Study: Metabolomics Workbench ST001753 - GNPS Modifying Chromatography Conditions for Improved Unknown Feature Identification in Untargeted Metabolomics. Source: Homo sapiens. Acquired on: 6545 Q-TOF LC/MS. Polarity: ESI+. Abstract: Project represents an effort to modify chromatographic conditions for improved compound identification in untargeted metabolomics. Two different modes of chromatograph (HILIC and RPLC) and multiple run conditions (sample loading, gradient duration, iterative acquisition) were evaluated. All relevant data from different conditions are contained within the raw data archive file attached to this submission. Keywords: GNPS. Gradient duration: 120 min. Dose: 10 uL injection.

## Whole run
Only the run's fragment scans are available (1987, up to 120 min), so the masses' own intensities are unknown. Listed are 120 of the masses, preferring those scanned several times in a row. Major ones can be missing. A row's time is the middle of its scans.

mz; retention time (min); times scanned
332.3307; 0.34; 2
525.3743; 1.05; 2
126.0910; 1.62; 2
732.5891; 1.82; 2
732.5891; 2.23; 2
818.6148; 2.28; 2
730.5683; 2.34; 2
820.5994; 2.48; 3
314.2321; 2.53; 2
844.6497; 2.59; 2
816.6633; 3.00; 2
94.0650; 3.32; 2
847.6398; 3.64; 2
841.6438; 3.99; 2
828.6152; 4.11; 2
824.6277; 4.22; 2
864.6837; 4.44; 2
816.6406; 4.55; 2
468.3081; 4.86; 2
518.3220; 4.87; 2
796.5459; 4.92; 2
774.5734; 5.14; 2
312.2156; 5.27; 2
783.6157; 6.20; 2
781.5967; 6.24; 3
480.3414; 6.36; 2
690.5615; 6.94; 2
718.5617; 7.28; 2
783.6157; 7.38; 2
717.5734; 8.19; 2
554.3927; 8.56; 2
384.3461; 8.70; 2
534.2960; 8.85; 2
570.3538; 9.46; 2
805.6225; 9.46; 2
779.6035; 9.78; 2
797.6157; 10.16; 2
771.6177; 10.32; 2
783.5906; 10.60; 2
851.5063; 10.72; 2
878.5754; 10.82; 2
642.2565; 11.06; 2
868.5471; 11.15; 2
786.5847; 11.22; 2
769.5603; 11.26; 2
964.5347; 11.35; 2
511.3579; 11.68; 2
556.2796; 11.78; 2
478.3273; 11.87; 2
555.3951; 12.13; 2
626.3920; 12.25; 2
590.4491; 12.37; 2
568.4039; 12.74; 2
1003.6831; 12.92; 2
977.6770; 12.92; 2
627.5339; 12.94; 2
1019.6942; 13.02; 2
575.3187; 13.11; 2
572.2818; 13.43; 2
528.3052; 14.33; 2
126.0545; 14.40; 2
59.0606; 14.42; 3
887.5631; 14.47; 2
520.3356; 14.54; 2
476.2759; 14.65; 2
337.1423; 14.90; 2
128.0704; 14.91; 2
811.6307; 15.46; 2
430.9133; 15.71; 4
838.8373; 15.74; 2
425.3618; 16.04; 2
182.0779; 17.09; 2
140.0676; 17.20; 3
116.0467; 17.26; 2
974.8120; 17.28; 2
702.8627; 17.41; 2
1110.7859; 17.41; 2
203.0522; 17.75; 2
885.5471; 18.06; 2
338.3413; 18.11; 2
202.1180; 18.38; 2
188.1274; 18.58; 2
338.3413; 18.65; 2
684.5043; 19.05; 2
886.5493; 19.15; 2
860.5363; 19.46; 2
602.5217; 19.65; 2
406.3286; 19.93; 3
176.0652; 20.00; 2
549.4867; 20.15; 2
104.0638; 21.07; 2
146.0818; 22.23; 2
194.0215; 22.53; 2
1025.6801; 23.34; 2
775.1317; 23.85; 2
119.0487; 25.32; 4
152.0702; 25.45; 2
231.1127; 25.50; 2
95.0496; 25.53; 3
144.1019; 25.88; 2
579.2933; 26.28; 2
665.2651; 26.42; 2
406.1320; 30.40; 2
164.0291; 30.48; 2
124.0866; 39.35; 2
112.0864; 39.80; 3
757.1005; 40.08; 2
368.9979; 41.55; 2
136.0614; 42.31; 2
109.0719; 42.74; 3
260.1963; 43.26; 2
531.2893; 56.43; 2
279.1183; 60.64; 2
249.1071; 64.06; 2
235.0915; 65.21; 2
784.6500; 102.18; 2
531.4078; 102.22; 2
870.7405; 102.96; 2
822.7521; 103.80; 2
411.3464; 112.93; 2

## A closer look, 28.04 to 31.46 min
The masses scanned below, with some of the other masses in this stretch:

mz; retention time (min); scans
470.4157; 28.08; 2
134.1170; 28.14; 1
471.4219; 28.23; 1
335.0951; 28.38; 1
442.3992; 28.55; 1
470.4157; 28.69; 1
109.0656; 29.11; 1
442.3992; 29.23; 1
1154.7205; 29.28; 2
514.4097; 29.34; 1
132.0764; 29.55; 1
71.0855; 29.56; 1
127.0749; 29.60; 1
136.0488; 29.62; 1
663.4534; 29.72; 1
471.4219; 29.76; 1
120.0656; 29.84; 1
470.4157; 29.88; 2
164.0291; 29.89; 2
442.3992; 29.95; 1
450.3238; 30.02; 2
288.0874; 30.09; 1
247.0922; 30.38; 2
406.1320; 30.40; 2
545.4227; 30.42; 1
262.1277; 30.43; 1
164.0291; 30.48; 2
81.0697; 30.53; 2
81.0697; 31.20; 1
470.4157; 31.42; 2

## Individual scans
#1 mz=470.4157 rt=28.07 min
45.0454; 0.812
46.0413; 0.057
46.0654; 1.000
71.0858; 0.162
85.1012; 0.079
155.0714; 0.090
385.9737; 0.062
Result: By mass alone: 85.1012 C6H13+, 71.0858 C5H11+, 46.0654 C2H8N+. No confident formula. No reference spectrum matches.

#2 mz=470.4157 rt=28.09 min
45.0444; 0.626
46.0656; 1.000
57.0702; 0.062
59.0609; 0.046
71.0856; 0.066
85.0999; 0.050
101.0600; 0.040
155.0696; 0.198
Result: By mass alone: 71.0856 C5H11+, 57.0702 C4H9+, 46.0656 C2H8N+. No confident formula. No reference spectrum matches.

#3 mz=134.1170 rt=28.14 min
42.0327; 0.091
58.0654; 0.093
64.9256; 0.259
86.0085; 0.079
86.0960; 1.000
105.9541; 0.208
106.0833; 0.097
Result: Ion formula probably C6H16NO2+. The call may need more than this one scan. Confidence 0.84.
Assigned peaks: 58.0654 C3H8N+ loss of C3H8O2; 86.0960 C5H12N+ loss of CH4O2

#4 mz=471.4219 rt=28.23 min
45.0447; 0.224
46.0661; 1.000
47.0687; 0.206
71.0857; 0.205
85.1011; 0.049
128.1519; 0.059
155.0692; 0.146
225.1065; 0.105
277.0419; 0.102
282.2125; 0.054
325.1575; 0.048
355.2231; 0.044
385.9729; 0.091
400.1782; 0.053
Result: By mass alone: 71.0857 C5H11+, 46.0661 C2H8N+. No confident formula. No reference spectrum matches.

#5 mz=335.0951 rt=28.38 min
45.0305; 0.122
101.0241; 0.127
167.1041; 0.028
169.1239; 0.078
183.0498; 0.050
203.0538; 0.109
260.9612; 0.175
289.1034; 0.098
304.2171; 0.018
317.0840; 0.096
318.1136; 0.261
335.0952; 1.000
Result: Precursor loses H2O to 317.0840, C5H8O4 to 203.0538. By mass alone: 101.0241 C4H5O3+. No confident formula. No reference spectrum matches.

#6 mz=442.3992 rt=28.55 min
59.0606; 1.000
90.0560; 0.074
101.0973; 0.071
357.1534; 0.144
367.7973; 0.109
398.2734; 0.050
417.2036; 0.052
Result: By mass alone: 90.0560 C3H8NO2+, 59.0606 C2H7N2+. Ranked ion formulas (unconfirmed): C25H52N3O3+, score 0.22. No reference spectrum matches.

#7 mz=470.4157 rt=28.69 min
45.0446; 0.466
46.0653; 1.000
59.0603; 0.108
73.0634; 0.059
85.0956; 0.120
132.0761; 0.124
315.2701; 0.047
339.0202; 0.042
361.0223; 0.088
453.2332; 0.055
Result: By mass alone: 59.0603 C2H7N2+, 46.0653 C2H8N+. No confident formula. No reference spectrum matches.

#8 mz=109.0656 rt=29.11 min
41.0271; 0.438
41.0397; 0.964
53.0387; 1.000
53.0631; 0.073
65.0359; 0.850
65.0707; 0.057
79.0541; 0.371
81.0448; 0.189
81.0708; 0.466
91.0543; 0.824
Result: Precursor loses H2O to 91.0543, CO to 81.0708. By mass alone: 91.0543 C7H7+, 81.0708 C6H9+, 79.0541 C6H7+, 53.0387 C4H5+. No confident formula. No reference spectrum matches.

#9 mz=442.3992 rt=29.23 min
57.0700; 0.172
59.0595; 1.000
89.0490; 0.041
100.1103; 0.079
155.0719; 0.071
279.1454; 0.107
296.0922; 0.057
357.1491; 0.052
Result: By mass alone: 59.0595 C2H7N2+, 57.0700 C4H9+. Ranked ion formulas (unconfirmed): C25H52N3O3+, score 0.24. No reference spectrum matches.

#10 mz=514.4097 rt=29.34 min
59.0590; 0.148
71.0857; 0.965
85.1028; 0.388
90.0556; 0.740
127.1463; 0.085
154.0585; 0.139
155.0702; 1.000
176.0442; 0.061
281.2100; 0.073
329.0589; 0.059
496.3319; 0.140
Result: By mass alone: 90.0556 C3H8NO2+, 71.0857 C5H11+. No confident formula. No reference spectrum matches.

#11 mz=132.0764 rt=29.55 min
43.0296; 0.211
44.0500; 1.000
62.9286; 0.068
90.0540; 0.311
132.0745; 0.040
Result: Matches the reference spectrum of Creatine. Formula C4H9N3O2, ion [M+H]+, structure CN(CC(=O)O)C(=N)N. Belongs to Carboxylic acids and derivatives.
Assigned peaks: 44.0500 C2H6N+ loss of C2H4N2O2; 90.0540 C3H8NO2+ loss of CH2N2

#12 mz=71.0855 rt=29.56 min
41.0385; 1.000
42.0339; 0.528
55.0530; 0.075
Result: Ion formula C5H11+; adduct and structure open. This scan alone may not settle the call. Confidence 0.98.
Assigned peaks: 41.0385 C3H5+ loss of C2H6

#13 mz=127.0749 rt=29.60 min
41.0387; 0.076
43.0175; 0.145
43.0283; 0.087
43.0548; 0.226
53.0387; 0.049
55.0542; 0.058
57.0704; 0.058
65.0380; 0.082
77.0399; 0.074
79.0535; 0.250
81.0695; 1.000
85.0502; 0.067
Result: Likely formula C7H10O2 ([M+H]+, ion C7H11O2+). Confidence 0.89.
Assigned peaks: 41.0387 C3H5+ loss of C4H6O2; 43.0175 C2H3O+ loss of C5H8O; 43.0548 C3H7+ loss of C4H4O2; 53.0387 C4H5+ loss of C3H6O2; 55.0542 C4H7+ loss of C3H4O2; 57.0704 C4H9+ loss of C3H2O2; 65.0380 C5H5+ loss of C2H6O2; 79.0535 C6H7+ loss of CH4O2; 81.0695 C6H9+ loss of CH2O2

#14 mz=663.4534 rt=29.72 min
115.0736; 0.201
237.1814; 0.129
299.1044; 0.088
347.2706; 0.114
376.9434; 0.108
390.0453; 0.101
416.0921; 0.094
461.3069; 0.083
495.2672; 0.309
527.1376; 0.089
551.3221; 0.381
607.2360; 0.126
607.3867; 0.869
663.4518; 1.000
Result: Likely formula C42H63O4P ([M+H]+, ion C42H64O4P+).

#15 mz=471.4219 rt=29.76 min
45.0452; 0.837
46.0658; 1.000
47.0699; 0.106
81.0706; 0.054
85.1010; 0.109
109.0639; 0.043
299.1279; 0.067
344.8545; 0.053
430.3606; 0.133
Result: By mass alone: 85.1010 C6H13+, 81.0706 C6H9+, 46.0658 C2H8N+. No confident formula. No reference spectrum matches.

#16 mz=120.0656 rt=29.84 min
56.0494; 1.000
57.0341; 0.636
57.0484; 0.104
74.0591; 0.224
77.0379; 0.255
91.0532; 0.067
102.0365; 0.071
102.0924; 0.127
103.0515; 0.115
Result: Tentatively threonine, CC(O)C(N)C(=O)O or a related isomer (C4H9NO3, [M+H]+). Confidence 0.60.
Assigned peaks: 56.0494 C3H6N+ loss of CH2O2 + H2O; 57.0341 C3H5O+ loss of CH5NO2; 74.0591 C3H8NO+ loss of CH2O2
Structure candidates for C4H9NO3 [M+H]+, most likely first: threonine, CC(O)C(N)C(=O)O, p=36%; N-(1,2-dihydroxypropyl)formamide, CC(O)C(O)NC=O, p=4%; something else, p=60%

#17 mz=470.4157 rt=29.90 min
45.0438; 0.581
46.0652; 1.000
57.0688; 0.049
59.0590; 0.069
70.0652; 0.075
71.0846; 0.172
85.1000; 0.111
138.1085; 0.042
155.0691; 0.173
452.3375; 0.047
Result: By mass alone: 71.0846 C5H11+, 70.0652 C4H8N+, 46.0652 C2H8N+. No confident formula. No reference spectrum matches.

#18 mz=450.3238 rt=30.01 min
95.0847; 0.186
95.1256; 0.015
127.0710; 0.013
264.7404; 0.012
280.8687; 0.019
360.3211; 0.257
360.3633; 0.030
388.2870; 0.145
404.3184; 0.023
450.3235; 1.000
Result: Ranked ion formulas (unconfirmed): C23H48NO5S+, score 0.37. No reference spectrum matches.

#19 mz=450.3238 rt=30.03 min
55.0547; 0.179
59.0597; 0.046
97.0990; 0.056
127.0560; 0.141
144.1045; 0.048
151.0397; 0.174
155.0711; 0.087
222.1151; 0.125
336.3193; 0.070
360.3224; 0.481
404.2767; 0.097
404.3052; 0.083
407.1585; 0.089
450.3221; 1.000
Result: By mass alone: 155.0711 C8H11O3+, 59.0597 C2H7N2+, 55.0547 C4H7+. No confident formula. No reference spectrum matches.

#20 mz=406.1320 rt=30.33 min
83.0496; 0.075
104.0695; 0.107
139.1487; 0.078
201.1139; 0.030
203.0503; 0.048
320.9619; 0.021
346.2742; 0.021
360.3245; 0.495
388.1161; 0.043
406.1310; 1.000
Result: By mass alone: 139.1487 C10H19+, 83.0496 C5H7O+. No confident formula. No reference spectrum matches.

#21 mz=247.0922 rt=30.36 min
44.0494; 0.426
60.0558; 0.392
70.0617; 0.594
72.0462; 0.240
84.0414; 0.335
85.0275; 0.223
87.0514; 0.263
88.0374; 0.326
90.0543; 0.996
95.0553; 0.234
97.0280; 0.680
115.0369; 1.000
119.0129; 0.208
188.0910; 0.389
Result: Likely formula C9H14N2O6 ([M+H]+, ion C9H15N2O6+).

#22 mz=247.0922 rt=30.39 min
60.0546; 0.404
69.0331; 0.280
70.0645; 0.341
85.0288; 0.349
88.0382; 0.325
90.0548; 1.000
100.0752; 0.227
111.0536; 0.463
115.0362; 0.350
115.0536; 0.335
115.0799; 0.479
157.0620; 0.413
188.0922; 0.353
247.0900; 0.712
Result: By mass alone: 90.0548 C3H8NO2+, 88.0382 C3H6NO2+, 85.0288 C4H5O2+, 70.0645 C4H8N+. No confident formula. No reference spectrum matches.

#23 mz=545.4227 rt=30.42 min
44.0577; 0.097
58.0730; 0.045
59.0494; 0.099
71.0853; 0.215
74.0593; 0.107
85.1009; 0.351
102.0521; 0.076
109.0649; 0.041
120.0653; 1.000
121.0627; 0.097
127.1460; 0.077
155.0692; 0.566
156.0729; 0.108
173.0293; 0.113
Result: By mass alone: 120.0653 C4H10NO3+, 85.1009 C6H13+, 74.0593 C3H8NO+, 71.0853 C5H11+, 59.0494 C3H7O+. No confident formula. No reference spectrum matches.

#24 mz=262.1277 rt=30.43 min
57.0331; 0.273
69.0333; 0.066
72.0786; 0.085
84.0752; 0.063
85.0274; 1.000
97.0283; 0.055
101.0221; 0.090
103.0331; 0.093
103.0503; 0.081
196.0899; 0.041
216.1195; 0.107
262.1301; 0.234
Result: Level 3: CAR 4:1;O2 | C11H19NO6 | [M+H]+. The places of the oxygens and of any double bond are not determined.
Assigned peaks: 57.0331 C3H5O+; 69.0333 C4H5O+ loss of C7H15NO5; 85.0274 C4H5O2+ loss of C7H15NO4; 97.0283 C5H5O2+ loss of C6H15NO4; 262.1301 C11H20NO6+ precursor

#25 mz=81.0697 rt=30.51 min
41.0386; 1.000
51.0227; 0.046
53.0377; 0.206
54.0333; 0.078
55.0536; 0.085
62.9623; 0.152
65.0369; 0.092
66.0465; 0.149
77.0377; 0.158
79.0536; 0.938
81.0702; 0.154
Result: Ion formula probably C6H9+. Confidence 0.73.
Assigned peaks: 41.0386 C3H5+ loss of C3H4; 51.0227 C4H3+ loss of C2H6; 53.0377 C4H5+ loss of C2H4; 55.0536 C4H7+ loss of C2H2; 81.0702 C6H9+ precursor

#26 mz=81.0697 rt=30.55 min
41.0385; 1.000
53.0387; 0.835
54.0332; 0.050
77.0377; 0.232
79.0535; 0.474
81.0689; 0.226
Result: Ion formula probably C6H9+. Confidence 0.73.
Assigned peaks: 41.0385 C3H5+ loss of C3H4; 53.0387 C4H5+ loss of C2H4; 81.0689 C6H9+ precursor

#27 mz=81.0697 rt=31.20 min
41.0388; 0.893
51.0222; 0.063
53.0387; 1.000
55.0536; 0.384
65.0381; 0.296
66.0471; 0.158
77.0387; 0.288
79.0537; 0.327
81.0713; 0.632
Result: Ion formula probably C6H9+. Confidence 0.73.
Assigned peaks: 41.0388 C3H5+ loss of C3H4; 51.0222 C4H3+ loss of C2H6; 53.0387 C4H5+ loss of C2H4; 55.0536 C4H7+ loss of C2H2; 65.0381 C5H5+ loss of CH4

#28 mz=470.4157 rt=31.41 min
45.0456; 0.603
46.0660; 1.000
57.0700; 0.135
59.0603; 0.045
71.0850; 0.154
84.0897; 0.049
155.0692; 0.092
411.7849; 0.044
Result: By mass alone: 71.0850 C5H11+, 57.0700 C4H9+, 46.0660 C2H8N+. No confident formula. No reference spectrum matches.

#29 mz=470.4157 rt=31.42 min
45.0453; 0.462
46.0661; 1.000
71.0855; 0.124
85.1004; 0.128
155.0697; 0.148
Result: By mass alone: 85.1004 C6H13+, 71.0855 C5H11+, 46.0661 C2H8N+. No confident formula. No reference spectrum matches.

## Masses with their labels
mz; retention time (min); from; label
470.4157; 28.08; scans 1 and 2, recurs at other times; unknown (perhaps background, or a peak's tail)
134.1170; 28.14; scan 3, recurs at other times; tentatively C6H16NO2+ (perhaps background, or a peak's tail)
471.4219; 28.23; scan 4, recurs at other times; unknown (perhaps background, or a peak's tail)
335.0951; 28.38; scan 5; unknown
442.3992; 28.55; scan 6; unknown
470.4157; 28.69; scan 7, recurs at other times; unknown (perhaps background, or a peak's tail)
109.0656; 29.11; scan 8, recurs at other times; unknown (perhaps background, or a peak's tail)
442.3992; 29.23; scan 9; unknown
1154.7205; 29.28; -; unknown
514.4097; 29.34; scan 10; unknown
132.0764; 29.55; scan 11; putatively Creatine, C4H9N3O2 [M+H]+
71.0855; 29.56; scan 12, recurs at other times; probably C5H11+ (perhaps background, or a peak's tail)
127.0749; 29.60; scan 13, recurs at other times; probably C7H10O2 [M+H]+ (perhaps background, or a peak's tail)
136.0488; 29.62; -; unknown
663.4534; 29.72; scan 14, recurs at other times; probably C42H63O4P [M+H]+ (perhaps background, or a peak's tail)
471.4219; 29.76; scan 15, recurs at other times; unknown (perhaps background, or a peak's tail)
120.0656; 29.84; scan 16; tentatively threonine or an isomer, C4H9NO3 [M+H]+
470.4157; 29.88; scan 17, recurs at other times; unknown (perhaps background, or a peak's tail)
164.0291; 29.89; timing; probably [M+2Na-H]+ of the molecule that gives 120.0656 (tentatively threonine or an isomer)
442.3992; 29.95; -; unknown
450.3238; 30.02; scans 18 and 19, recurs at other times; unknown (perhaps background, or a peak's tail)
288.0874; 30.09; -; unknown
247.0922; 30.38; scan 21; probably C9H14N2O6 [M+H]+
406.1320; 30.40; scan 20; unknown
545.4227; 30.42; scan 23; unknown
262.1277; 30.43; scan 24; CAR 4:1;O2, C11H19NO6 [M+H]+
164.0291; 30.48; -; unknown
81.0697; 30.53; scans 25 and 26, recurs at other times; tentatively C6H9+ (perhaps background, or a peak's tail)
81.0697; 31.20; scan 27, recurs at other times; tentatively C6H9+ (perhaps background, or a peak's tail)
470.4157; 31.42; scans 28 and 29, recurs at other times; unknown (perhaps background, or a peak's tail)

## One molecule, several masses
- At 29.84 min, 2 masses probably come from one molecule, tentatively threonine or an isomer (C4H9NO3): 120.0656 [M+H]+ and 164.0291 [M+2Na-H]+.